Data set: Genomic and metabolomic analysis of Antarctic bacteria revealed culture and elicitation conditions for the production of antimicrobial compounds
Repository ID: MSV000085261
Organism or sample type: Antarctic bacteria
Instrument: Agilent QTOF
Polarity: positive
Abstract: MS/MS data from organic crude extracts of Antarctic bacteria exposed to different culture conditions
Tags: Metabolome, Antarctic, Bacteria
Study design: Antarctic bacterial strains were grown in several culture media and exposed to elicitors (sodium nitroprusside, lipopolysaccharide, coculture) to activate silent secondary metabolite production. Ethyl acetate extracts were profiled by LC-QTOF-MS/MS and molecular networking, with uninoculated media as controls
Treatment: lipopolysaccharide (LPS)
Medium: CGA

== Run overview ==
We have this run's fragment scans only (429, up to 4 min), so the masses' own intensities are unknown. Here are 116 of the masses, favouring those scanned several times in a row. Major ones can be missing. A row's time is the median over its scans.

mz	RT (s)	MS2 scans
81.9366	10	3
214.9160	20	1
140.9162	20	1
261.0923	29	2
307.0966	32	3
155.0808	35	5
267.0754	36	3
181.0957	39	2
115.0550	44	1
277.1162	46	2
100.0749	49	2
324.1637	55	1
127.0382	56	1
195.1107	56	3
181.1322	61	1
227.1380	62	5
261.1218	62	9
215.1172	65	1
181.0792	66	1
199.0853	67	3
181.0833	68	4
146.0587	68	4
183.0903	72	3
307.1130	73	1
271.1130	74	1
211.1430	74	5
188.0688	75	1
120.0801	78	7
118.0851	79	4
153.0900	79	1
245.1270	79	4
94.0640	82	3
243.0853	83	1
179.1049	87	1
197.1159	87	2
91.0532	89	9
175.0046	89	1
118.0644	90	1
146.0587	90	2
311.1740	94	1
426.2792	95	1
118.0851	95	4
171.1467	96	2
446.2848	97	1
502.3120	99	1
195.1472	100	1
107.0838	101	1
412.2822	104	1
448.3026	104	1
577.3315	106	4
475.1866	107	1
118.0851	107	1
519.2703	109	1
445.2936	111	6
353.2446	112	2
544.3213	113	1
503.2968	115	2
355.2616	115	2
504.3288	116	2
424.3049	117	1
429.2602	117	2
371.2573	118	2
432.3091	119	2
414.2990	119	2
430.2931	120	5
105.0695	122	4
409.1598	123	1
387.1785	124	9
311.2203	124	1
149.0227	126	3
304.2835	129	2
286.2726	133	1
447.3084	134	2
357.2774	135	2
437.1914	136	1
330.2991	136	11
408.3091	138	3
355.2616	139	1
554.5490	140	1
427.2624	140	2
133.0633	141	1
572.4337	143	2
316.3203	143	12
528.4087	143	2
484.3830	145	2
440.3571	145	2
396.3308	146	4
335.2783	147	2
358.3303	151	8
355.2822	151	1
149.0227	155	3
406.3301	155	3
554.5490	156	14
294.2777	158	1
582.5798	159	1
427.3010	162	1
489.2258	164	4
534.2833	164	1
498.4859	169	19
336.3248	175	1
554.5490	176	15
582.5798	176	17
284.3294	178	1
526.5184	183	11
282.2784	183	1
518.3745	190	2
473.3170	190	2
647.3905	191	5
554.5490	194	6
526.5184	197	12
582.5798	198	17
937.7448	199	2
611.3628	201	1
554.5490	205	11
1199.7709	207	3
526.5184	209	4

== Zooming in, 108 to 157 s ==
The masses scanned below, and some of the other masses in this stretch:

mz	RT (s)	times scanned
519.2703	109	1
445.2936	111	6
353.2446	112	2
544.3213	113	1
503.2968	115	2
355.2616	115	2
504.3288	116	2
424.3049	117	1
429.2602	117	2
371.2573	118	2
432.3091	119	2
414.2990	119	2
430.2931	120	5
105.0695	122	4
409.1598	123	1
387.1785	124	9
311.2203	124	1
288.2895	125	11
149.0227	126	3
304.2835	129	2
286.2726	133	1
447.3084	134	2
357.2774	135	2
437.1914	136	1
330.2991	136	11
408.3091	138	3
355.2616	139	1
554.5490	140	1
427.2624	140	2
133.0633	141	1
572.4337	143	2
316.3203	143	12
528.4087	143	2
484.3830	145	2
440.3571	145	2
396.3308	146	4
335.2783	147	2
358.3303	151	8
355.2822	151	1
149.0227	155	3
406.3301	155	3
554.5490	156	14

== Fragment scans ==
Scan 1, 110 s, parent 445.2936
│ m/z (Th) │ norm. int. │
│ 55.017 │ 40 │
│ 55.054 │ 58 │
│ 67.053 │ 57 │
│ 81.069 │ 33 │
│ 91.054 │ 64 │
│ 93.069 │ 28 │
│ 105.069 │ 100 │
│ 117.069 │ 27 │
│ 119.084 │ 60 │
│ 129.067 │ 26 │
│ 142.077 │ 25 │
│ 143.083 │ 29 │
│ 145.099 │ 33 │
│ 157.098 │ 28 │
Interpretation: Likely formula C27H40O5 ([M+H]+, ion C27H41O5+). (p = 0.95).
Assigned peaks:
m/z 55.017 C3H3O+
m/z 55.054 C4H7+
m/z 67.053 C5H7+
m/z 81.069 C6H9+
m/z 91.054 C7H7+
m/z 93.069 C7H9+
m/z 105.069 C8H9+
m/z 117.069 C9H9+
m/z 119.084 C9H11+
m/z 145.099 C11H13+

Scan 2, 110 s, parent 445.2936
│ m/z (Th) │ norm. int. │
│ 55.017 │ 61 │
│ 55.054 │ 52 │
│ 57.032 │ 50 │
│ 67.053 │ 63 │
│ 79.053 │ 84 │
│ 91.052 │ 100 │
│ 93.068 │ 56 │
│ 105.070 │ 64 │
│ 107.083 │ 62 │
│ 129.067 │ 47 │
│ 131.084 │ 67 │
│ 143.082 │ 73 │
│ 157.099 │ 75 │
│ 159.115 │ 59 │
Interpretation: Likely formula C27H40O5 ([M+H]+, ion C27H41O5+). (p = 0.94).
Assigned peaks:
m/z 55.017 C3H3O+
m/z 55.054 C4H7+
m/z 57.032 C3H5O+
m/z 67.053 C5H7+
m/z 79.053 C6H7+
m/z 91.052 C7H7+
m/z 93.068 C7H9+
m/z 105.070 C8H9+
m/z 131.084 C10H11+
m/z 159.115 C12H15+

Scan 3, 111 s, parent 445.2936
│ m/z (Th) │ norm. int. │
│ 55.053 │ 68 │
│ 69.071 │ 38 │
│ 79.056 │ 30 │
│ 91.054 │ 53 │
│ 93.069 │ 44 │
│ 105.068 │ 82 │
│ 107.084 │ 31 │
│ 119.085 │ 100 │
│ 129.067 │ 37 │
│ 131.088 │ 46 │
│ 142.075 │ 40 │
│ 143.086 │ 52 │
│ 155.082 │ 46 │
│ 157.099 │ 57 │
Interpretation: Likely formula C27H40O5 ([M+H]+, ion C27H41O5+). (p = 0.94).
Assigned peaks:
m/z 55.053 C4H7+
m/z 69.071 C5H9+
m/z 91.054 C7H7+
m/z 93.069 C7H9+
m/z 105.068 C8H9+
m/z 107.084 C8H11+
m/z 119.085 C9H11+
m/z 143.086 C11H11+
m/z 157.099 C12H13+

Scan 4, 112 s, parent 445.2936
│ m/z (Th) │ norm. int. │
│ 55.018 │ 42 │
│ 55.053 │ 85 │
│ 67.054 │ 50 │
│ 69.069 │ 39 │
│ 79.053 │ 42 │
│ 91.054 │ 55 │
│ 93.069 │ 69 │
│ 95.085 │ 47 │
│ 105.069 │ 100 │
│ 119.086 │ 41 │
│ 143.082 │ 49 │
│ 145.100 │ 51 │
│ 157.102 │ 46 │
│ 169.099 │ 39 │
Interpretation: Likely formula C27H40O5 ([M+H]+, ion C27H41O5+). (p = 0.93).
Assigned peaks:
m/z 55.018 C3H3O+
m/z 55.053 C4H7+
m/z 67.054 C5H7+
m/z 69.069 C5H9+
m/z 79.053 C6H7+
m/z 91.054 C7H7+
m/z 93.069 C7H9+
m/z 95.085 C7H11+
m/z 105.069 C8H9+
m/z 119.086 C9H11+
m/z 145.100 C11H13+
m/z 157.102 C12H13+
m/z 169.099 C13H13+

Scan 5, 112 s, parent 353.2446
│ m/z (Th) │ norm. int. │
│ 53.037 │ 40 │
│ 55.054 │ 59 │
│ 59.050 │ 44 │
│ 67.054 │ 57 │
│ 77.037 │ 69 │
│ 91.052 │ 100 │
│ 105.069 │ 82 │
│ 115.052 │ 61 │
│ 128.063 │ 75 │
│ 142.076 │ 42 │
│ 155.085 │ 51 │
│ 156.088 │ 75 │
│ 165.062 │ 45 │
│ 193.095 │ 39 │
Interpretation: Ion formula probably C24H33O2+. (p = 0.88).
Assigned peaks:
m/z 53.037 C4H5+
m/z 55.054 C4H7+
m/z 59.050 C3H7O+
m/z 67.054 C5H7+
m/z 77.037 C6H5+
m/z 105.069 C8H9+
m/z 155.085 C12H11+
Chance of each structure for C24H32O2 [M+H]+:
CC(C=CC1CC1(C)c1ccc2c(c1)C(C)(C)CCC2(C)C)=CC(=O)O, p=22%
CCOC(=O)C=C(C)C=CC1=C(C#CC2=C(C)CCCC2(C)C)CCC1, p=5%
COC(=O)C1CCC2CCC3C(=C2C1)C=CC1=C2CCCCC2CCC13, p=4%
other, p=69%

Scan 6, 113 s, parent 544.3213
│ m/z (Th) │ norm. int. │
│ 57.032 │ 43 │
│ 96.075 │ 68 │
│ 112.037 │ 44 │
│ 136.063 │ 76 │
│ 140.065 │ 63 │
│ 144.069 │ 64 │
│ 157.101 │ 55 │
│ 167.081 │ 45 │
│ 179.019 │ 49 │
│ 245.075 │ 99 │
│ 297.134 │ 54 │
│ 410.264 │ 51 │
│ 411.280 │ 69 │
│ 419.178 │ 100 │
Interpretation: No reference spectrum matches. Formula: undetermined. Small ions: 157.101 C12H13+, 57.032 C3H5O+.

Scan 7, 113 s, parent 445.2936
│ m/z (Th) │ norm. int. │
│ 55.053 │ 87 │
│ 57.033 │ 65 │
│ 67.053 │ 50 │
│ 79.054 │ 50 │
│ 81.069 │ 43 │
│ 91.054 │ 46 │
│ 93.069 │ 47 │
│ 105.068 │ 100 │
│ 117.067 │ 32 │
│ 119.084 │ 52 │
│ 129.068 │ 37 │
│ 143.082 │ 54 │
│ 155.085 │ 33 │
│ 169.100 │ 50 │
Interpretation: Likely formula C27H40O5 ([M+H]+, ion C27H41O5+). (p = 0.88).
Assigned peaks:
m/z 55.053 C4H7+
m/z 57.033 C3H5O+
m/z 67.053 C5H7+
m/z 79.054 C6H7+
m/z 81.069 C6H9+
m/z 91.054 C7H7+
m/z 93.069 C7H9+
m/z 105.068 C8H9+
m/z 119.084 C9H11+
m/z 129.068 C10H9+
m/z 155.085 C12H11+
m/z 169.100 C13H13+

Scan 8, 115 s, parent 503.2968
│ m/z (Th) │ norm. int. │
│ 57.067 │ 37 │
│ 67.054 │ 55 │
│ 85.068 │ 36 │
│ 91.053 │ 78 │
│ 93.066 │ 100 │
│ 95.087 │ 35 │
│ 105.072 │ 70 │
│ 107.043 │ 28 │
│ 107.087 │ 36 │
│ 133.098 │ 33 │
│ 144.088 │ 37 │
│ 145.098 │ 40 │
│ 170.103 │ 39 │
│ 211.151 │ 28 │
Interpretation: Ion formula probably C29H43O7+. This ion alone may not settle the call. Some main peaks are unassigned, so the spectrum may be mixed.

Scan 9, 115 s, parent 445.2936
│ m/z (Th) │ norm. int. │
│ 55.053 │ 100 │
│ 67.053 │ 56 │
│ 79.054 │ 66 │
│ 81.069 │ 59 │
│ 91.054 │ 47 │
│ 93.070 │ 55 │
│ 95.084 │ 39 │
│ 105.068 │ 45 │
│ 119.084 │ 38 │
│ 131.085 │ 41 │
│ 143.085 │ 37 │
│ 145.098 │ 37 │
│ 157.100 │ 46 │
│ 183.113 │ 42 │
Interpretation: Likely formula C27H40O5 ([M+H]+, ion C27H41O5+). (p = 0.94).
Assigned peaks:
m/z 55.053 C4H7+
m/z 67.053 C5H7+
m/z 79.054 C6H7+
m/z 81.069 C6H9+
m/z 91.054 C7H7+
m/z 93.070 C7H9+
m/z 95.084 C7H11+
m/z 105.068 C8H9+
m/z 119.084 C9H11+
m/z 131.085 C10H11+
m/z 143.085 C11H11+
m/z 157.100 C12H13+

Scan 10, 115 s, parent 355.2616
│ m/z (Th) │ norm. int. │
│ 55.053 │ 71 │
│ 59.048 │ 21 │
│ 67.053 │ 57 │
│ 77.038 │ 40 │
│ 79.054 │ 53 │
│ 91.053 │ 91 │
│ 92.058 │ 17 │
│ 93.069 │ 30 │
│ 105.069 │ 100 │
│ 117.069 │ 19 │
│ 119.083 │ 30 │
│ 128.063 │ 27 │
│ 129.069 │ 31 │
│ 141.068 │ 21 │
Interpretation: Ion formula probably C24H35O2+. This ion alone may not settle the call. (p = 0.77).
Assigned peaks:
m/z 55.053 C4H7+
m/z 59.048 C3H7O+
m/z 67.053 C5H7+
m/z 77.038 C6H5+
m/z 79.054 C6H7+
m/z 91.053 C7H7+
m/z 93.069 C7H9+
m/z 105.069 C8H9+
m/z 117.069 C9H9+
m/z 129.069 C10H9+
m/z 141.068 C11H9+

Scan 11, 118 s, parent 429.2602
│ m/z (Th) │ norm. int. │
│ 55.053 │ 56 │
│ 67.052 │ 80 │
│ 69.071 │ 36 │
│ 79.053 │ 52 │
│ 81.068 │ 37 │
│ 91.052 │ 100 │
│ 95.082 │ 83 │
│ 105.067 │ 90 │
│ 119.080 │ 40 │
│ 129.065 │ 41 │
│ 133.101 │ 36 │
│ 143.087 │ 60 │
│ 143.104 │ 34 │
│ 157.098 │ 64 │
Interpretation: Ion formula probably C24H38NaO5+. A better scan would help confirm this. (p = 0.86).
Assigned peaks:
m/z 55.053 C4H7+
m/z 69.071 C5H9+
m/z 133.101 C10H13+
Chance of each structure for C24H38O5 [M+Na]+:
3-Dehydrocholic acid, CC(CCC(=O)O)C1CCC2C3C(O)CC4CC(=O)CCC4(C)C3CC(O)C12C, p=4%
Alfaprostol, COC(=O)CCCC=CCC1C(O)CC(O)C1C#CC(O)CCC1CCCCC1, p=3%
C=C(C)C(=O)OCCCCCCC=COC=CCCCCCCOC(=O)C(=C)C, p=3%
other, p=90%

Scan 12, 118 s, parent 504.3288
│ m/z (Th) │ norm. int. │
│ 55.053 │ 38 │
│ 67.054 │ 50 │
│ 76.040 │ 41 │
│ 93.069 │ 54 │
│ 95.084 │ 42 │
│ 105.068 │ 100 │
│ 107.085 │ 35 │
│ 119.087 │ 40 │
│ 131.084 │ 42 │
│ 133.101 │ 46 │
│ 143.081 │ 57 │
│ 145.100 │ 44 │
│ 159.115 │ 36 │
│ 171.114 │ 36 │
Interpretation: Ion formula probably C29H46NO6+. A better scan would help confirm this. (p = 0.75).
Assigned peaks:
m/z 55.053 C4H7+
m/z 67.054 C5H7+
m/z 76.040 C2H6NO2+
m/z 93.069 C7H9+
m/z 95.084 C7H11+
m/z 105.068 C8H9+
m/z 107.085 C8H11+
m/z 131.084 C10H11+
m/z 133.101 C10H13+
m/z 145.100 C11H13+
m/z 159.115 C12H15+

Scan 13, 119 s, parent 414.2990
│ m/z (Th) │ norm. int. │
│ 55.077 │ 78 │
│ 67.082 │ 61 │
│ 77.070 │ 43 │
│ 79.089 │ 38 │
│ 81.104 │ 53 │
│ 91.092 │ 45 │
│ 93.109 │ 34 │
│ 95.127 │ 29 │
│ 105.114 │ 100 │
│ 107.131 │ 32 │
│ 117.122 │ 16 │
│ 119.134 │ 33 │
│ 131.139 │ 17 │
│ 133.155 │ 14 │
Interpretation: Composition C26H40NO3+; not identified further. A better scan would help confirm this. Some main peaks are unassigned, so the spectrum may be mixed.

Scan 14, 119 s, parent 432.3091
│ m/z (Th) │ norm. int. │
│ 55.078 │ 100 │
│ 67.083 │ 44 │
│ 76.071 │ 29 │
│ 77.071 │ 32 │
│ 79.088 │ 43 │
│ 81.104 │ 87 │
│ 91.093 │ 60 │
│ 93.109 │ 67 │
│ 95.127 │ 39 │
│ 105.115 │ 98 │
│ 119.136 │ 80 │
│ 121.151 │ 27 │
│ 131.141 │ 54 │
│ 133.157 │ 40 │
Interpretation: Composition C26H42NO4+; not identified further. A better scan would help confirm this. Some main peaks are unassigned, so the spectrum may be mixed.

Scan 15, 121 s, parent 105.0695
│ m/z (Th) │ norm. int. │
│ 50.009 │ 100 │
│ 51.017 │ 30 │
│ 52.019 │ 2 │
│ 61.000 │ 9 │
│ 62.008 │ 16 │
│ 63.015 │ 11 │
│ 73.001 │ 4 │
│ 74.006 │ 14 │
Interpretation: Composition C8H9+; not identified further. Some main peaks are unassigned, so the spectrum may be mixed.

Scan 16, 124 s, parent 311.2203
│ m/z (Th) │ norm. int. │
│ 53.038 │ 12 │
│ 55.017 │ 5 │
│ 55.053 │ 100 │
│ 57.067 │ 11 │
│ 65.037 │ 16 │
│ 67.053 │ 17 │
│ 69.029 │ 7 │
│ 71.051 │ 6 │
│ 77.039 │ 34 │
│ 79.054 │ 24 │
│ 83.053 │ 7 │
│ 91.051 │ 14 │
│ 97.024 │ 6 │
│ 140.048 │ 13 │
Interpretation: Likely formula C18H30O4 ([M+H]+, ion C18H31O4+). (p = 0.71).
Assigned peaks:
m/z 53.038 C4H5+
m/z 55.017 C3H3O+
m/z 55.053 C4H7+
m/z 65.037 C5H5+
m/z 67.053 C5H7+
m/z 77.039 C6H5+
m/z 79.054 C6H7+

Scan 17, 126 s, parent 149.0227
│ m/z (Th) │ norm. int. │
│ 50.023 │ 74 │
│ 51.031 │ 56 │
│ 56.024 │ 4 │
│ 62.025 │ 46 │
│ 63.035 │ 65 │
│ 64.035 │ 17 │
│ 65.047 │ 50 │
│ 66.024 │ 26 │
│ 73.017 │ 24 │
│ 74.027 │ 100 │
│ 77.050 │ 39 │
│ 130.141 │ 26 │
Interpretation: Ion formula probably C8H5O3+. Some main peaks are unassigned, so the spectrum may be mixed.

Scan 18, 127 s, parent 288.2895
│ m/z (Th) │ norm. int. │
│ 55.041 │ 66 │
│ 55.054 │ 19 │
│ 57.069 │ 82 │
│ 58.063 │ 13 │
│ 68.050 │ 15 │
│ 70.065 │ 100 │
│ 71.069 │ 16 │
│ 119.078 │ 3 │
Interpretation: Ion formula probably C17H38NO2+. (p = 0.72).
Assigned peaks:
m/z 55.054 C4H7+
m/z 57.069 C4H9+
m/z 68.050 C4H6N+
m/z 70.065 C4H8N+
Chance of each structure for C17H34O2 [M+NH4]+:
Isopropyl myristate, CCCCCCCCCCCCCC(=O)OC(C)C, p=14%
Ethyl pentadecanoate, CCCCCCCCCCCCCCC(=O)OCC, p=5%
Nonyl octanoate, CCCCCCCCCOC(=O)CCCCCCC, p=4%
other, p=77%

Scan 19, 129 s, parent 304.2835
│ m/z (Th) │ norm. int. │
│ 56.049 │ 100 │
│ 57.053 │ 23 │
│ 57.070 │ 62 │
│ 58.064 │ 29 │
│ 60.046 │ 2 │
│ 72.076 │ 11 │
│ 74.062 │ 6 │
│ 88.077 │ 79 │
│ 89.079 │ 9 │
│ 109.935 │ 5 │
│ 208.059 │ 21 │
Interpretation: Ion formula probably C17H38NO3+. A better scan would help confirm this. (p = 0.78).
Assigned peaks:
m/z 56.049 C3H6N+
m/z 57.070 C4H9+
m/z 58.064 C3H8N+

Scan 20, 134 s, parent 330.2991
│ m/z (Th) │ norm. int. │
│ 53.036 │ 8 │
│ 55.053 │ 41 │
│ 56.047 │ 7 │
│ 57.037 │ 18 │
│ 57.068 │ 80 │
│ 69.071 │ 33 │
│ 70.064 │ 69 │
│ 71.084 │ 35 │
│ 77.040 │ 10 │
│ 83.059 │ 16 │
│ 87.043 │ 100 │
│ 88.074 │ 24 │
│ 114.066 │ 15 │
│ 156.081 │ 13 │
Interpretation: Likely formula C19H39NO3 ([M+H]+, ion C19H40NO3+). (p = 0.71).
Assigned peaks:
m/z 55.053 C4H7+
m/z 57.068 C4H9+
m/z 69.071 C5H9+
m/z 70.064 C4H8N+
m/z 71.084 C5H11+
m/z 77.040 C6H5+
m/z 87.043 C4H7O2+
m/z 88.074 C4H10NO+

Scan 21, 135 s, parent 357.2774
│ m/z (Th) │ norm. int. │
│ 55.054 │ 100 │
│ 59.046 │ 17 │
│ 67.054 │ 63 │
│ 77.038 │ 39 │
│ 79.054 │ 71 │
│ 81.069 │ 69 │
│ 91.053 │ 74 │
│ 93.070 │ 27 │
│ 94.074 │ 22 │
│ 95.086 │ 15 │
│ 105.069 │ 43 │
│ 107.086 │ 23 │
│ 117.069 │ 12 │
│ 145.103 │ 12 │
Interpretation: Ion formula probably C24H37O2+. (p = 0.56).
Assigned peaks:
m/z 55.054 C4H7+
m/z 67.054 C5H7+
m/z 77.038 C6H5+
m/z 79.054 C6H7+
m/z 81.069 C6H9+
m/z 91.053 C7H7+
m/z 93.070 C7H9+
m/z 95.086 C7H11+
m/z 105.069 C8H9+
m/z 107.086 C8H11+
m/z 117.069 C9H9+

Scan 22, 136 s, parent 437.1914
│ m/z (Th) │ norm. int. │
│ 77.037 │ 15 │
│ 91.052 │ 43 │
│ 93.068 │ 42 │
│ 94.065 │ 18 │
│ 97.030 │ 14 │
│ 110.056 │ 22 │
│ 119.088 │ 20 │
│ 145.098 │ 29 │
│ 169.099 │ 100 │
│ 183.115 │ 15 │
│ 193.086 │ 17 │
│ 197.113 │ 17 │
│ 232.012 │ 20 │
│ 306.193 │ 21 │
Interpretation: Ion formula probably C24H30NaO6+. A better scan would help confirm this. (p = 0.83).
Assigned peaks:
m/z 193.086 C11H13O3+
m/z 197.113 C9H18NaO3+
Chance of each structure for C24H30O6 [M+Na]+:
Eplerenone, COC(=O)C1CC2=CC(=O)CCC2(C)C23OC2CC2(C)C(CCC24CCC(=O)O4)C13, p=24%
other, p=76%

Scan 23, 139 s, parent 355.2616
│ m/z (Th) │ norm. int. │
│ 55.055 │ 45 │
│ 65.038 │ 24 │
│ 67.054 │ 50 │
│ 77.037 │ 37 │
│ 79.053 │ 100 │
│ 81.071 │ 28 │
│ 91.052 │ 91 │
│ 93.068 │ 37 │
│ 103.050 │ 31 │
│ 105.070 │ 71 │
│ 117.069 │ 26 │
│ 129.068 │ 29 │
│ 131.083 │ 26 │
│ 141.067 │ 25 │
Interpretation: Ion formula probably C24H35O2+. This ion alone may not settle the call. (p = 0.88).
Assigned peaks:
m/z 55.055 C4H7+
m/z 65.038 C5H5+
m/z 67.054 C5H7+
m/z 77.037 C6H5+
m/z 79.053 C6H7+
m/z 91.052 C7H7+
m/z 105.070 C8H9+
m/z 117.069 C9H9+
m/z 129.068 C10H9+

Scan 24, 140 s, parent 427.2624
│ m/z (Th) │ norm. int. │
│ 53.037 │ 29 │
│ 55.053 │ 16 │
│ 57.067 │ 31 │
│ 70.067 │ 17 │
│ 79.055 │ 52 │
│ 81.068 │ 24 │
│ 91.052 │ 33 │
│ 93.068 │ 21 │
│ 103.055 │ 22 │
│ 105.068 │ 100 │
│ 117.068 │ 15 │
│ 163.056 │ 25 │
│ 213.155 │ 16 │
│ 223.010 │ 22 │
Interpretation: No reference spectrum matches. Formula: undetermined. Small ions: 79.055 C6H7+, 55.053 C4H7+.

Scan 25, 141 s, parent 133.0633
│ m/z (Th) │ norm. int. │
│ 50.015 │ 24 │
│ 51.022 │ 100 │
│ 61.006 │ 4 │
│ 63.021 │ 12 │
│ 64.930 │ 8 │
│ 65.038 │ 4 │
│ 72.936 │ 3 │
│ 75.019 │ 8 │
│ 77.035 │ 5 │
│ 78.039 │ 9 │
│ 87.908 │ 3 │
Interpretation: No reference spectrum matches. Ranked ion formulas (unconfirmed): C9H9O+ 0.83.

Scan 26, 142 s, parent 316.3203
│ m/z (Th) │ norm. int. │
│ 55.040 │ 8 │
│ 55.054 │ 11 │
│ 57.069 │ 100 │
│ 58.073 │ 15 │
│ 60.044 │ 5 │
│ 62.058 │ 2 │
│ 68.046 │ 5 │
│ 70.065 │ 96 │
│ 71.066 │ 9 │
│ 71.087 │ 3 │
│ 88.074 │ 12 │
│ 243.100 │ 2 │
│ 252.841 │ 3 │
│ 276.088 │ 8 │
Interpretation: [M+H]+ of C19H41NO2; a weak lead is 2-[2-hydroxyethyl(pentadecyl)amino]ethanol, CCCCCCCCCCCCCCCN(CCO)CCO or something close to it. (p = 0.55). Likely class: Organonitrogen compounds.
Assigned peaks:
m/z 55.054 C4H7+
m/z 57.069 C4H9+
m/z 60.044 C2H6NO+
m/z 70.065 C4H8N+
m/z 88.074 C4H10NO+

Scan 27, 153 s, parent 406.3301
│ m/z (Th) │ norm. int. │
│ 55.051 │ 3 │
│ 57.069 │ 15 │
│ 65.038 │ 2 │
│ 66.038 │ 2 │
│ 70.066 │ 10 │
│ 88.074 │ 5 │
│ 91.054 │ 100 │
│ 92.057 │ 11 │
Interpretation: Ion formula probably C25H44NO3+. (p = 0.68).
Assigned peaks:
m/z 57.069 C4H9+
m/z 70.066 C4H8N+
m/z 88.074 C4H10NO+
m/z 91.054 C7H7+

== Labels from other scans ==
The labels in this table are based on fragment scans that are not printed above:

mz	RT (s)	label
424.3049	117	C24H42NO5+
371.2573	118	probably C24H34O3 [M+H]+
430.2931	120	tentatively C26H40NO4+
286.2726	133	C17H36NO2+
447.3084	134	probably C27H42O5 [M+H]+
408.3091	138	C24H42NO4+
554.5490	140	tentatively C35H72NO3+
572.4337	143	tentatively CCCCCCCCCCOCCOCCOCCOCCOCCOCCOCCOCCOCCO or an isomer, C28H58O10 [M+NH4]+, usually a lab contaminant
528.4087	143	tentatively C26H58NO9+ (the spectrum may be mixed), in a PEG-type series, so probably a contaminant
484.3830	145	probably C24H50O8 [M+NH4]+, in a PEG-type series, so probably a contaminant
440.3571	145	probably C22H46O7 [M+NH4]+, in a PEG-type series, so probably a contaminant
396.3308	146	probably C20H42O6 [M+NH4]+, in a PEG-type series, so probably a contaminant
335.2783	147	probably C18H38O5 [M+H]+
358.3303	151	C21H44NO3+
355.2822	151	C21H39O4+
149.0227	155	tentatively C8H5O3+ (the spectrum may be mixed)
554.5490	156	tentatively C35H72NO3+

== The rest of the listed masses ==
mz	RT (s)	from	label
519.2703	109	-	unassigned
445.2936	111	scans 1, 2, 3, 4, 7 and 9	probably C27H40O5 [M+H]+
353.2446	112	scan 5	tentatively C24H33O2+
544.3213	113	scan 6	unassigned
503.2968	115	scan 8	tentatively C29H43O7+ (the spectrum may be mixed)
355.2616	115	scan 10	tentatively C24H35O2+
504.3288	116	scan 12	tentatively C29H46NO6+
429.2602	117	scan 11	tentatively C24H38NaO5+
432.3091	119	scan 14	probably C26H42NO4+ (the spectrum may be mixed)
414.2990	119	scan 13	probably C26H40NO3+ (the spectrum may be mixed)
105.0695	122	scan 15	probably C8H9+ (the spectrum may be mixed)
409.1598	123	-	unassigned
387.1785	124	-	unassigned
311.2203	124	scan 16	probably C18H30O4 [M+H]+
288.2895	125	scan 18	tentatively C17H38NO2+
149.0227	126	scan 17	tentatively C8H5O3+ (the spectrum may be mixed)
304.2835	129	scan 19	tentatively C17H38NO3+
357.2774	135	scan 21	tentatively C24H37O2+
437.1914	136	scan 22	tentatively C24H30NaO6+
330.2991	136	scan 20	probably C19H39NO3 [M+H]+
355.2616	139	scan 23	tentatively C24H35O2+
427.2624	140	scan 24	unassigned
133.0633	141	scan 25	unassigned
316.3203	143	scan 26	tentatively 2-[2-hydroxyethyl(pentadecyl)amino]ethanol or an isomer, C19H41NO2 [M+H]+, usually a lab contaminant
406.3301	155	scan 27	tentatively C25H44NO3+